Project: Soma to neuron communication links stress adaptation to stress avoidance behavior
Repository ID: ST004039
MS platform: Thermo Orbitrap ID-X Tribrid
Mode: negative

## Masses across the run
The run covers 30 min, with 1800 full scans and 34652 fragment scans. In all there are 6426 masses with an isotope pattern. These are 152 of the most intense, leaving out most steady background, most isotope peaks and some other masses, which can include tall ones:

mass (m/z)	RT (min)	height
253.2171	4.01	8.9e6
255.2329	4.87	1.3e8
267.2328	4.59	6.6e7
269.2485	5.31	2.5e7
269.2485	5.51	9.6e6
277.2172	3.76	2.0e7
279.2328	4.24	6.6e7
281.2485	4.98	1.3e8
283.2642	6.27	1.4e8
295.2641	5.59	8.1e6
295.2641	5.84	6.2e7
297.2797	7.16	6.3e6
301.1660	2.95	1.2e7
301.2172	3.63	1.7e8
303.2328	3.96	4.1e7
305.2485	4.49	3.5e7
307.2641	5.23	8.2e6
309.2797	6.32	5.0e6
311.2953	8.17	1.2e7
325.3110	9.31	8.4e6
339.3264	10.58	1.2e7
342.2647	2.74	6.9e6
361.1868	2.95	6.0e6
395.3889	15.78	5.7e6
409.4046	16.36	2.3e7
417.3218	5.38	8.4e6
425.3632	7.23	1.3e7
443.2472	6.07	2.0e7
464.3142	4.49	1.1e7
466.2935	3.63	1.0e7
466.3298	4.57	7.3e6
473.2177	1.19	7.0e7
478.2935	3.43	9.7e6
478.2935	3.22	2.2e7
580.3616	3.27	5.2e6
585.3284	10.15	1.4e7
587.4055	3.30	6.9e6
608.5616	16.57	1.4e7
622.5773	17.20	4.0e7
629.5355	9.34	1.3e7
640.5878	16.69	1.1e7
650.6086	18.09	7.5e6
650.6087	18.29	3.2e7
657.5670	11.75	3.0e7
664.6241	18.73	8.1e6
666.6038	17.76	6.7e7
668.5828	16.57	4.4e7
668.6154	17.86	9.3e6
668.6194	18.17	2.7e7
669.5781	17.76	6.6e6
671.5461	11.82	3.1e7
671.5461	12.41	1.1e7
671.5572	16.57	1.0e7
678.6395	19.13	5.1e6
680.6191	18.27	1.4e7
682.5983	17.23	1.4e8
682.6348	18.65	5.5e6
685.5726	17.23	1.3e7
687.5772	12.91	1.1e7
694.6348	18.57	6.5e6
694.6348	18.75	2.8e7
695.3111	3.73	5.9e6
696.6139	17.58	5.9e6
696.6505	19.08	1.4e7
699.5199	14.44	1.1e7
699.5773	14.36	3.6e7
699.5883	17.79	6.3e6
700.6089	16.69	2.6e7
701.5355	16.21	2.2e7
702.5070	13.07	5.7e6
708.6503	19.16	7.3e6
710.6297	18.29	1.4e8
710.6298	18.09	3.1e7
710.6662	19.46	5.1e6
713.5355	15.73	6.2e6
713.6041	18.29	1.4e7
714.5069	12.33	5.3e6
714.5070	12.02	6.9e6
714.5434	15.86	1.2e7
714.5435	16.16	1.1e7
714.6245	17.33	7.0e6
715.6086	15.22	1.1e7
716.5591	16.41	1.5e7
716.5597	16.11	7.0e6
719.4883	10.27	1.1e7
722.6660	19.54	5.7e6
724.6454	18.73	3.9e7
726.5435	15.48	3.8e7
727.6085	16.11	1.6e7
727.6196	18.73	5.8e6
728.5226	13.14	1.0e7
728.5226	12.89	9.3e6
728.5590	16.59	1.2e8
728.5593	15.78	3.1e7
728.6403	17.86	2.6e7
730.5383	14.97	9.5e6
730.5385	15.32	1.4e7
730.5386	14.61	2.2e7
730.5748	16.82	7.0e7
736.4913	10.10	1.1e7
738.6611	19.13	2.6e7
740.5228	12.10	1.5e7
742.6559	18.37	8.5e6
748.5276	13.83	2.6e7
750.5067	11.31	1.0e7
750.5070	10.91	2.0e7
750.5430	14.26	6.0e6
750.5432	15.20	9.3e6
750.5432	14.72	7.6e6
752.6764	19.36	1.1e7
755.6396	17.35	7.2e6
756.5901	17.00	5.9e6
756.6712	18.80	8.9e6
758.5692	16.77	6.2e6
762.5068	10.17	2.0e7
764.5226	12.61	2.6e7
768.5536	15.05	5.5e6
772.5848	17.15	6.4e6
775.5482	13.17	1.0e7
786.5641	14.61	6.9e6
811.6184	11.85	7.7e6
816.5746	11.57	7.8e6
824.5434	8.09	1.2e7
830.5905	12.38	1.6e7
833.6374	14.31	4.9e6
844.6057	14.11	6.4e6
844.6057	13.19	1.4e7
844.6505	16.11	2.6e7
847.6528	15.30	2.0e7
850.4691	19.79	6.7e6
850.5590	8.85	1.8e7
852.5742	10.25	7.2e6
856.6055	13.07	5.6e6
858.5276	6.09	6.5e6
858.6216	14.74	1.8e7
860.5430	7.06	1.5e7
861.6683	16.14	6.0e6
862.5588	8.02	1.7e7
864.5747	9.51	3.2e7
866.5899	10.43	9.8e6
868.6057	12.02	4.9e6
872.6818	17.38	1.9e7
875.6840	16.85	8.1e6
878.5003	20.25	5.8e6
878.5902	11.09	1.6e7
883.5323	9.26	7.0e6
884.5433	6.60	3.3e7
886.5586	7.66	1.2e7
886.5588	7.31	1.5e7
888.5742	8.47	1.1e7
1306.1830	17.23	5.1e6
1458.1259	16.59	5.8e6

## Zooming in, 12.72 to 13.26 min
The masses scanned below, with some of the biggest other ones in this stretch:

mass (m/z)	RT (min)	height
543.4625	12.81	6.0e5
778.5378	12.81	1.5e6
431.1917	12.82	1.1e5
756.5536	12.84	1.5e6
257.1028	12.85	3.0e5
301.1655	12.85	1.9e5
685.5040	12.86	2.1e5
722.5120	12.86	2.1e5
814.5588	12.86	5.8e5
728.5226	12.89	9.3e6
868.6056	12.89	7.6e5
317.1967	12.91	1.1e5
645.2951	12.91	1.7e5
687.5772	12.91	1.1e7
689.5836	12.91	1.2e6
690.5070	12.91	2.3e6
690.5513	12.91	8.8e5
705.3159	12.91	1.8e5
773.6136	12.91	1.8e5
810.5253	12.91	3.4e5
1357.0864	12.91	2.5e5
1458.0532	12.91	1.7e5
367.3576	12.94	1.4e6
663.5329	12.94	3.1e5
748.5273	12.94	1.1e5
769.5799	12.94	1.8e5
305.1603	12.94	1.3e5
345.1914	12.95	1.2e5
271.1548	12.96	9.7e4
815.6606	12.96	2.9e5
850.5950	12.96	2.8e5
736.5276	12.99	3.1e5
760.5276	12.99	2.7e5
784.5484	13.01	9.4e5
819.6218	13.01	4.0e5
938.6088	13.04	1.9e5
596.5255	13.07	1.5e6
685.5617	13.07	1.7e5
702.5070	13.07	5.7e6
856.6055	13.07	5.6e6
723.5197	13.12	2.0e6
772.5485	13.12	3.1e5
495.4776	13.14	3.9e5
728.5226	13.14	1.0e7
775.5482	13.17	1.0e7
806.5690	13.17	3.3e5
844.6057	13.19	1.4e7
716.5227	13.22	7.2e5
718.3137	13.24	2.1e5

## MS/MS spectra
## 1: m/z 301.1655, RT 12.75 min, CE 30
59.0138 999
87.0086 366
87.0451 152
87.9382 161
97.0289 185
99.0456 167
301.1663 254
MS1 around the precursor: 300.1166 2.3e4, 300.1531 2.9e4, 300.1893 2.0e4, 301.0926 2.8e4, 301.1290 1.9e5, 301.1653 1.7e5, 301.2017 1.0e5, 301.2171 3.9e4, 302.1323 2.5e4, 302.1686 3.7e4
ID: Composition C15H25O6-; not identified further.
Assigned peaks: 59.0138 C2H3O2-; 87.0086 C3H3O3-; 87.0451 C4H7O2-; 97.0289 C5H5O2-; 99.0456 C5H7O2-; 301.1663 C15H25O6- (precursor)

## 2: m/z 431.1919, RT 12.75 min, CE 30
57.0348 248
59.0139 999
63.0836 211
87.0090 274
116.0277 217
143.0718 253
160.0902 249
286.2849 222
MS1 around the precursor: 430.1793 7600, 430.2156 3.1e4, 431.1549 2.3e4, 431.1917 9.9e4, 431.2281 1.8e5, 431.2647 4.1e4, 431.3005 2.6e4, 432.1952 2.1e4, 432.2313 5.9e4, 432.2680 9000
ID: Composition C20H31O10-; not identified further.
Assigned peaks: 57.0348 C3H5O-; 59.0139 C2H3O2-; 87.0090 C3H3O3-; 143.0718 C7H11O3-; 160.0902 C11H12O-•

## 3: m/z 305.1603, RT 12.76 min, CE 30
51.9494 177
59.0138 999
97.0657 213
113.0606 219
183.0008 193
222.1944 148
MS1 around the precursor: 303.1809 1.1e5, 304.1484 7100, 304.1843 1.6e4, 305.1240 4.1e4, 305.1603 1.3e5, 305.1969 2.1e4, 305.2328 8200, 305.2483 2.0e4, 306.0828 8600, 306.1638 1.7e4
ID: Composition C14H25O7-; not identified further.
Assigned peaks: 59.0138 C2H3O2-; 97.0657 C6H9O-; 113.0606 C6H9O2-

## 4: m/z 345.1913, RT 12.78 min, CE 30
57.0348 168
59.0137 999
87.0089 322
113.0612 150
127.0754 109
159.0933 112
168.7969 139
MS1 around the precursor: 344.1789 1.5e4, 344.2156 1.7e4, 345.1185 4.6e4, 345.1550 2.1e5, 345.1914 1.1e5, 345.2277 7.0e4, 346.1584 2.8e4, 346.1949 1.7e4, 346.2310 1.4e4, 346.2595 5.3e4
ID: Composition C17H29O7-; not identified further.
Assigned peaks: 57.0348 C3H5O-; 59.0137 C2H3O2-; 87.0089 C3H3O3-; 113.0612 C6H9O2-; 127.0754 C7H11O2-

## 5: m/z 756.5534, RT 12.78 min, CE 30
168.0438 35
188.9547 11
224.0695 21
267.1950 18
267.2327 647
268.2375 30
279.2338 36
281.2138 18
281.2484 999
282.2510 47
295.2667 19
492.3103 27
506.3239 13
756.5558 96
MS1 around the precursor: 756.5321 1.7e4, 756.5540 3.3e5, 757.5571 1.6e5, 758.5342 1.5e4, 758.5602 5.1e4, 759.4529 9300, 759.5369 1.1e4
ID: Composition C42H79NO8P-; not identified further. Class: Glycerophospholipids.
Assigned peaks: 267.2327 C17H31O2-; 281.2484 C18H33O2-; 756.5558 C42H79NO8P- (precursor)

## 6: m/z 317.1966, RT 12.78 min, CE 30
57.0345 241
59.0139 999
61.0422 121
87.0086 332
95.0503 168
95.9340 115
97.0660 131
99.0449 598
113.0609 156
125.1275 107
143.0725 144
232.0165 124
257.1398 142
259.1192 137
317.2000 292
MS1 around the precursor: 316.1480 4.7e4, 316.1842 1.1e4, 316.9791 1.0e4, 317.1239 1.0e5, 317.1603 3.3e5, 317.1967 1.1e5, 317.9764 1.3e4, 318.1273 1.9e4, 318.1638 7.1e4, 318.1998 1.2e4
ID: Composition C16H29O6-; not identified further.
Assigned peaks: 57.0345 C3H5O-; 59.0139 C2H3O2-; 87.0086 C3H3O3-; 95.0503 C6H7O-; 97.0660 C6H9O-; 99.0449 C5H7O2-; 113.0609 C6H9O2-; 257.1398 C13H21O5-; 259.1192 C12H19O6-; 317.2000 C16H29O6- (precursor)

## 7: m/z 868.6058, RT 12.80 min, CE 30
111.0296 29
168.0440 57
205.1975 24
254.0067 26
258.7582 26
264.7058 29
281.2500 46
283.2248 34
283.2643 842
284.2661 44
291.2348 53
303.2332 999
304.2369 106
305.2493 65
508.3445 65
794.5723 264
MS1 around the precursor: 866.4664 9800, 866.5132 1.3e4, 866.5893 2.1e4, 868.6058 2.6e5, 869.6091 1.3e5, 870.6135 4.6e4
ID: The fragments point to phosphatidylcholine: PC 18:0_20:4, C46H84NO8P, [M+CH3COO]-.
Assigned peaks: 168.0440 C4H11NO4P-; 283.2643 C18H35O2-; 303.2332 C20H31O2-; 305.2493 C20H33O2-; 794.5723 C45H81NO8P-

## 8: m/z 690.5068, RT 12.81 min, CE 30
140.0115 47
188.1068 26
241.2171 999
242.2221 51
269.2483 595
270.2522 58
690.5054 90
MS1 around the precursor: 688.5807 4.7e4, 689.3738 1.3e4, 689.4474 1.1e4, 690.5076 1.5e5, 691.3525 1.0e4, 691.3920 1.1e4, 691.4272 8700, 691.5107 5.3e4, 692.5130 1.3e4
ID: [M-H]- of PE 15:0_17:0, C37H74NO8P (rule-based lipid annotation). The spectrum gives chain length, not branching or attachment site.
Assigned peaks: 140.0115 C2H7NO4P-; 241.2171 C15H29O2-; 269.2483 C17H33O2-; 690.5054 C37H73NO8P- (precursor)

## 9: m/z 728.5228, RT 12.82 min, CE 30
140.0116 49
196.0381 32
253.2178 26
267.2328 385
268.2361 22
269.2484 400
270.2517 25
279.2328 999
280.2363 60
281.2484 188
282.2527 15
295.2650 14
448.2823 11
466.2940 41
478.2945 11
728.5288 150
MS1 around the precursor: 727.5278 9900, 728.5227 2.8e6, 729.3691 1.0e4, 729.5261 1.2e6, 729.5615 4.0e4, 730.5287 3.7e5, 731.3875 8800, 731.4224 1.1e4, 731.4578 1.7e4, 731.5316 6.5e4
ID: Lipid: PE 35:2 (C40H76NO8P, [M-H]-). Only the total of carbons and double bonds is known.
Assigned peaks: 140.0116 C2H7NO4P-; 267.2328 C17H31O2-; 269.2484 C17H33O2-; 279.2328 C18H31O2-; 281.2484 C18H33O2-; 466.2940 C22H45NO7P-; 728.5288 C40H75NO8P- (precursor)

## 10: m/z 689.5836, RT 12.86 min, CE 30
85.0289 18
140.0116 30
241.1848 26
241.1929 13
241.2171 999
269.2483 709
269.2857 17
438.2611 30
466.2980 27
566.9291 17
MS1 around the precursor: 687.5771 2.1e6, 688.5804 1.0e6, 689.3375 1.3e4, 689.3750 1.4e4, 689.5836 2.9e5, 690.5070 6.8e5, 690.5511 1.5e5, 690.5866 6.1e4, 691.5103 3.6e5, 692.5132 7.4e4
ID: Tentative composition C40H79O8-. The selected precursor is its M+2 isotope peak.

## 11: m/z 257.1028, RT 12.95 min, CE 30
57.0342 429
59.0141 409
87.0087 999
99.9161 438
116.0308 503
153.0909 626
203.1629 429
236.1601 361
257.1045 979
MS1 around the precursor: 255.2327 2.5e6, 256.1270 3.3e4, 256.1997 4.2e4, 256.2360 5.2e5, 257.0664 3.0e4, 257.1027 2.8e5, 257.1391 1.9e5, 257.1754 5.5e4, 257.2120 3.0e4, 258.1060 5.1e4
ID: Tentative composition C12H17O6-. This scan alone may not settle the call. The spectrum may be mixed.

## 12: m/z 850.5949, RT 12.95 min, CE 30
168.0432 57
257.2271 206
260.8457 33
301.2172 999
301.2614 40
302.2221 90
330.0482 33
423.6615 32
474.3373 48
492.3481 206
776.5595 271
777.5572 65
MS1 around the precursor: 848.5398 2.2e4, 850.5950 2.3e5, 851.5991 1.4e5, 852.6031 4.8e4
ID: A weak lead: PC O-38:6, C46H82NO7P, [M+CH3COO]-.
Assigned peaks: 168.0432 C4H11NO4P-; 257.2271 C19H29-; 301.2172 C20H29O2-; 776.5595 C45H79NO7P-

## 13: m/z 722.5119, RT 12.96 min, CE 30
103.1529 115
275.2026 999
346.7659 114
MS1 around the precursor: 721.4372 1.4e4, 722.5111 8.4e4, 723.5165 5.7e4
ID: A weak lead: PE O-36:5, C41H74NO7P, [M-H]-. This scan alone may not settle the call.

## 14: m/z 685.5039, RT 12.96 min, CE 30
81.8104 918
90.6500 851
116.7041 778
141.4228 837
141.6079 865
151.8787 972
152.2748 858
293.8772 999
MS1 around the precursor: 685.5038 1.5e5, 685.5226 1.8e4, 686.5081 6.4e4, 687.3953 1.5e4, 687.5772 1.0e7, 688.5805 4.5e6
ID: Tentative composition C42H69O7-. This scan alone may not settle the call. Some main peaks are unassigned, so the spectrum may be mixed.

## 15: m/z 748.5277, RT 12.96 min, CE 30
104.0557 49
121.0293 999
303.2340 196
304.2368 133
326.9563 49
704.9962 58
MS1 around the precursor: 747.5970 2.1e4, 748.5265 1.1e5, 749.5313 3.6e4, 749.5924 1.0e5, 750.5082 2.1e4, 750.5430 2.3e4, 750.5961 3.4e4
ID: A weak lead: PE O-38:6, C43H76NO7P, [M-H]-. This scan alone may not settle the call.
Assigned peaks: 121.0293 C7H5O2-

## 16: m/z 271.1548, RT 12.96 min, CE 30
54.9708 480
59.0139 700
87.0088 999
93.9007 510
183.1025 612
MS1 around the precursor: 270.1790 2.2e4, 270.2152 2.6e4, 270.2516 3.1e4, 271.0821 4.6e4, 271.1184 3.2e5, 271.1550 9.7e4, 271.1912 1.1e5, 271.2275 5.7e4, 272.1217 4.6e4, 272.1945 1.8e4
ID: Tentative composition C14H23O5-. The spectrum may be mixed.
Assigned peaks: 59.0139 C2H3O2-; 87.0088 C3H3O3-; 183.1025 C10H15O3-

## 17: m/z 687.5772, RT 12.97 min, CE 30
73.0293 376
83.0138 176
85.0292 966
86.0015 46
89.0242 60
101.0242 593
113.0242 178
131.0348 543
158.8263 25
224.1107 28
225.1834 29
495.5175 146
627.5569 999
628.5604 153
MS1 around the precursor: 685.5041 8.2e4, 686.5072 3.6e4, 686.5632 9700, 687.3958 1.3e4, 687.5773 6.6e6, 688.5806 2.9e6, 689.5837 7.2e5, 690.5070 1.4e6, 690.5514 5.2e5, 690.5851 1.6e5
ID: Tentative composition C40H79O8-. This scan alone may not settle the call.
Assigned peaks: 73.0293 C3H5O2-; 83.0138 C4H3O2-; 85.0292 C4H5O2-; 89.0242 C3H5O3-; 101.0242 C4H5O3-; 113.0242 C5H5O3-; 131.0348 C5H7O4-; 627.5569 C38H75O6-

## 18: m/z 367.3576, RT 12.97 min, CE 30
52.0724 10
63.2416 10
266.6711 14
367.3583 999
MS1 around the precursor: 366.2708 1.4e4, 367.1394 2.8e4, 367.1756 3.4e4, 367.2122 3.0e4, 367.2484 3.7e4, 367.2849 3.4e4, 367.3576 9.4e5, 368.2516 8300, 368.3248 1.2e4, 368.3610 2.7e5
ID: Tentative composition C24H47O2-. This scan alone may not settle the call.

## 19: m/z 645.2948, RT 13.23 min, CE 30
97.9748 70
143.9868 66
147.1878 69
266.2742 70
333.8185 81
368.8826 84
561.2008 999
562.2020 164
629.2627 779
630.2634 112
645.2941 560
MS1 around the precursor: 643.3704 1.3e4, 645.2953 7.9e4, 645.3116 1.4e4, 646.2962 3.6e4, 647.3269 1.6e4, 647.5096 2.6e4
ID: Ranked ion formulas (unconfirmed): C31H49O12S-, score 0.08. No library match.

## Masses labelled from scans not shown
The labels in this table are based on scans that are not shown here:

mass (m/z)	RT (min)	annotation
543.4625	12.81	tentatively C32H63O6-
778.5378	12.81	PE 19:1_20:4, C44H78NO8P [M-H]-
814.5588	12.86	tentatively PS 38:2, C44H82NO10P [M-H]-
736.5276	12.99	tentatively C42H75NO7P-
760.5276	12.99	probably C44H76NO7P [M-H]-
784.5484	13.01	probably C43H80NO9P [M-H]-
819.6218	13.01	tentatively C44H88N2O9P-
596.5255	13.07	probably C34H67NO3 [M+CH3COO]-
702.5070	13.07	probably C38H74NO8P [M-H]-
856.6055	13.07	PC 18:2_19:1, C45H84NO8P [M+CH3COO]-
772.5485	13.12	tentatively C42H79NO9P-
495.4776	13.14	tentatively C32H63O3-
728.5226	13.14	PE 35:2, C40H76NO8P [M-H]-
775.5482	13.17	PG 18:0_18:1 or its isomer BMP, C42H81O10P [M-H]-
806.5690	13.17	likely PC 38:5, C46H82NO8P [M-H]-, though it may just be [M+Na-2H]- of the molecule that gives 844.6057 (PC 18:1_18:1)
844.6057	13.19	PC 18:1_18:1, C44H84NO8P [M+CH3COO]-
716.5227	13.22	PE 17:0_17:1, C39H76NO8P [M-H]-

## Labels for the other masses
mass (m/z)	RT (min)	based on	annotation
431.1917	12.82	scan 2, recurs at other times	C20H31O10- (perhaps background, or a peak's tail)
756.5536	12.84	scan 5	C42H79NO8P-
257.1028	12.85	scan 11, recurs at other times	tentatively C12H17O6- (the spectrum may be mixed) (perhaps background, or a peak's tail)
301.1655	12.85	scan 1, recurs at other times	C15H25O6- (perhaps background, or a peak's tail)
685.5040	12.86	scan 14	tentatively C42H69O7- (the spectrum may be mixed)
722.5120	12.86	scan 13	tentatively PE O-36:5, C41H74NO7P [M-H]-
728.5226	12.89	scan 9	PE 35:2, C40H76NO8P [M-H]-
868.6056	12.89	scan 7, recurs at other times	PC 18:0_20:4, C46H84NO8P [M+CH3COO]- (perhaps background, or a peak's tail)
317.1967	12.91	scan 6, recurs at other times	C16H29O6- (perhaps background, or a peak's tail)
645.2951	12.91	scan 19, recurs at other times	not assigned (perhaps background, or a peak's tail)
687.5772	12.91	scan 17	tentatively C40H79O8-, which with 663.5329 and 690.5513 fits [M+CH3COO]- of C38H76O6
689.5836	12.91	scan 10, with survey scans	probably an isotope peak of 687.5772
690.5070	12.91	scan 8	PE 15:0_17:0, C37H74NO8P [M-H]-
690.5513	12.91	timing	probably [M+NO3]- of the molecule that gives 687.5772 (tentatively C38H76O6)
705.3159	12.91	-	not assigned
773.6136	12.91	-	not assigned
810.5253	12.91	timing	probably [M-H+CH3COONa]- of the molecule that gives 728.5226 (PE 35:2)
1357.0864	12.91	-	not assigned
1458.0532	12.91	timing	probably [2M-H]- of the molecule that gives 728.5226 (PE 35:2)
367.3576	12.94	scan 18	tentatively C24H47O2-
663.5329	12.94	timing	probably [M+Cl]- of the molecule that gives 687.5772 (tentatively C38H76O6)
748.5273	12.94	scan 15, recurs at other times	tentatively PE O-38:6, C43H76NO7P [M-H]- (perhaps background, or a peak's tail)
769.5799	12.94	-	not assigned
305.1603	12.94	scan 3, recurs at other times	C14H25O7- (perhaps background, or a peak's tail)
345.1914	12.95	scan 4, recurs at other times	C17H29O7- (perhaps background, or a peak's tail)
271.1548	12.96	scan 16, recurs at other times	tentatively C14H23O5- (the spectrum may be mixed) (perhaps background, or a peak's tail)
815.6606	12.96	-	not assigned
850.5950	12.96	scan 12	tentatively PC O-38:6, C46H82NO7P [M+CH3COO]-
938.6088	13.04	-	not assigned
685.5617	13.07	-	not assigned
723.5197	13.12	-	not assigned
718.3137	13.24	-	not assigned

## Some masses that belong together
- At 12.89 min, 3 masses probably come from one molecule, PE 35:2 (C40H76NO8P): 728.5226 [M-H]-, 810.5253 [M-H+CH3COONa]- and 1458.0532 [2M-H]-.
- At 12.91 min, 3 masses probably come from one molecule, C38H76O6: 687.5772 [M+CH3COO]-, 663.5329 [M+Cl]- and 690.5513 [M+NO3]-.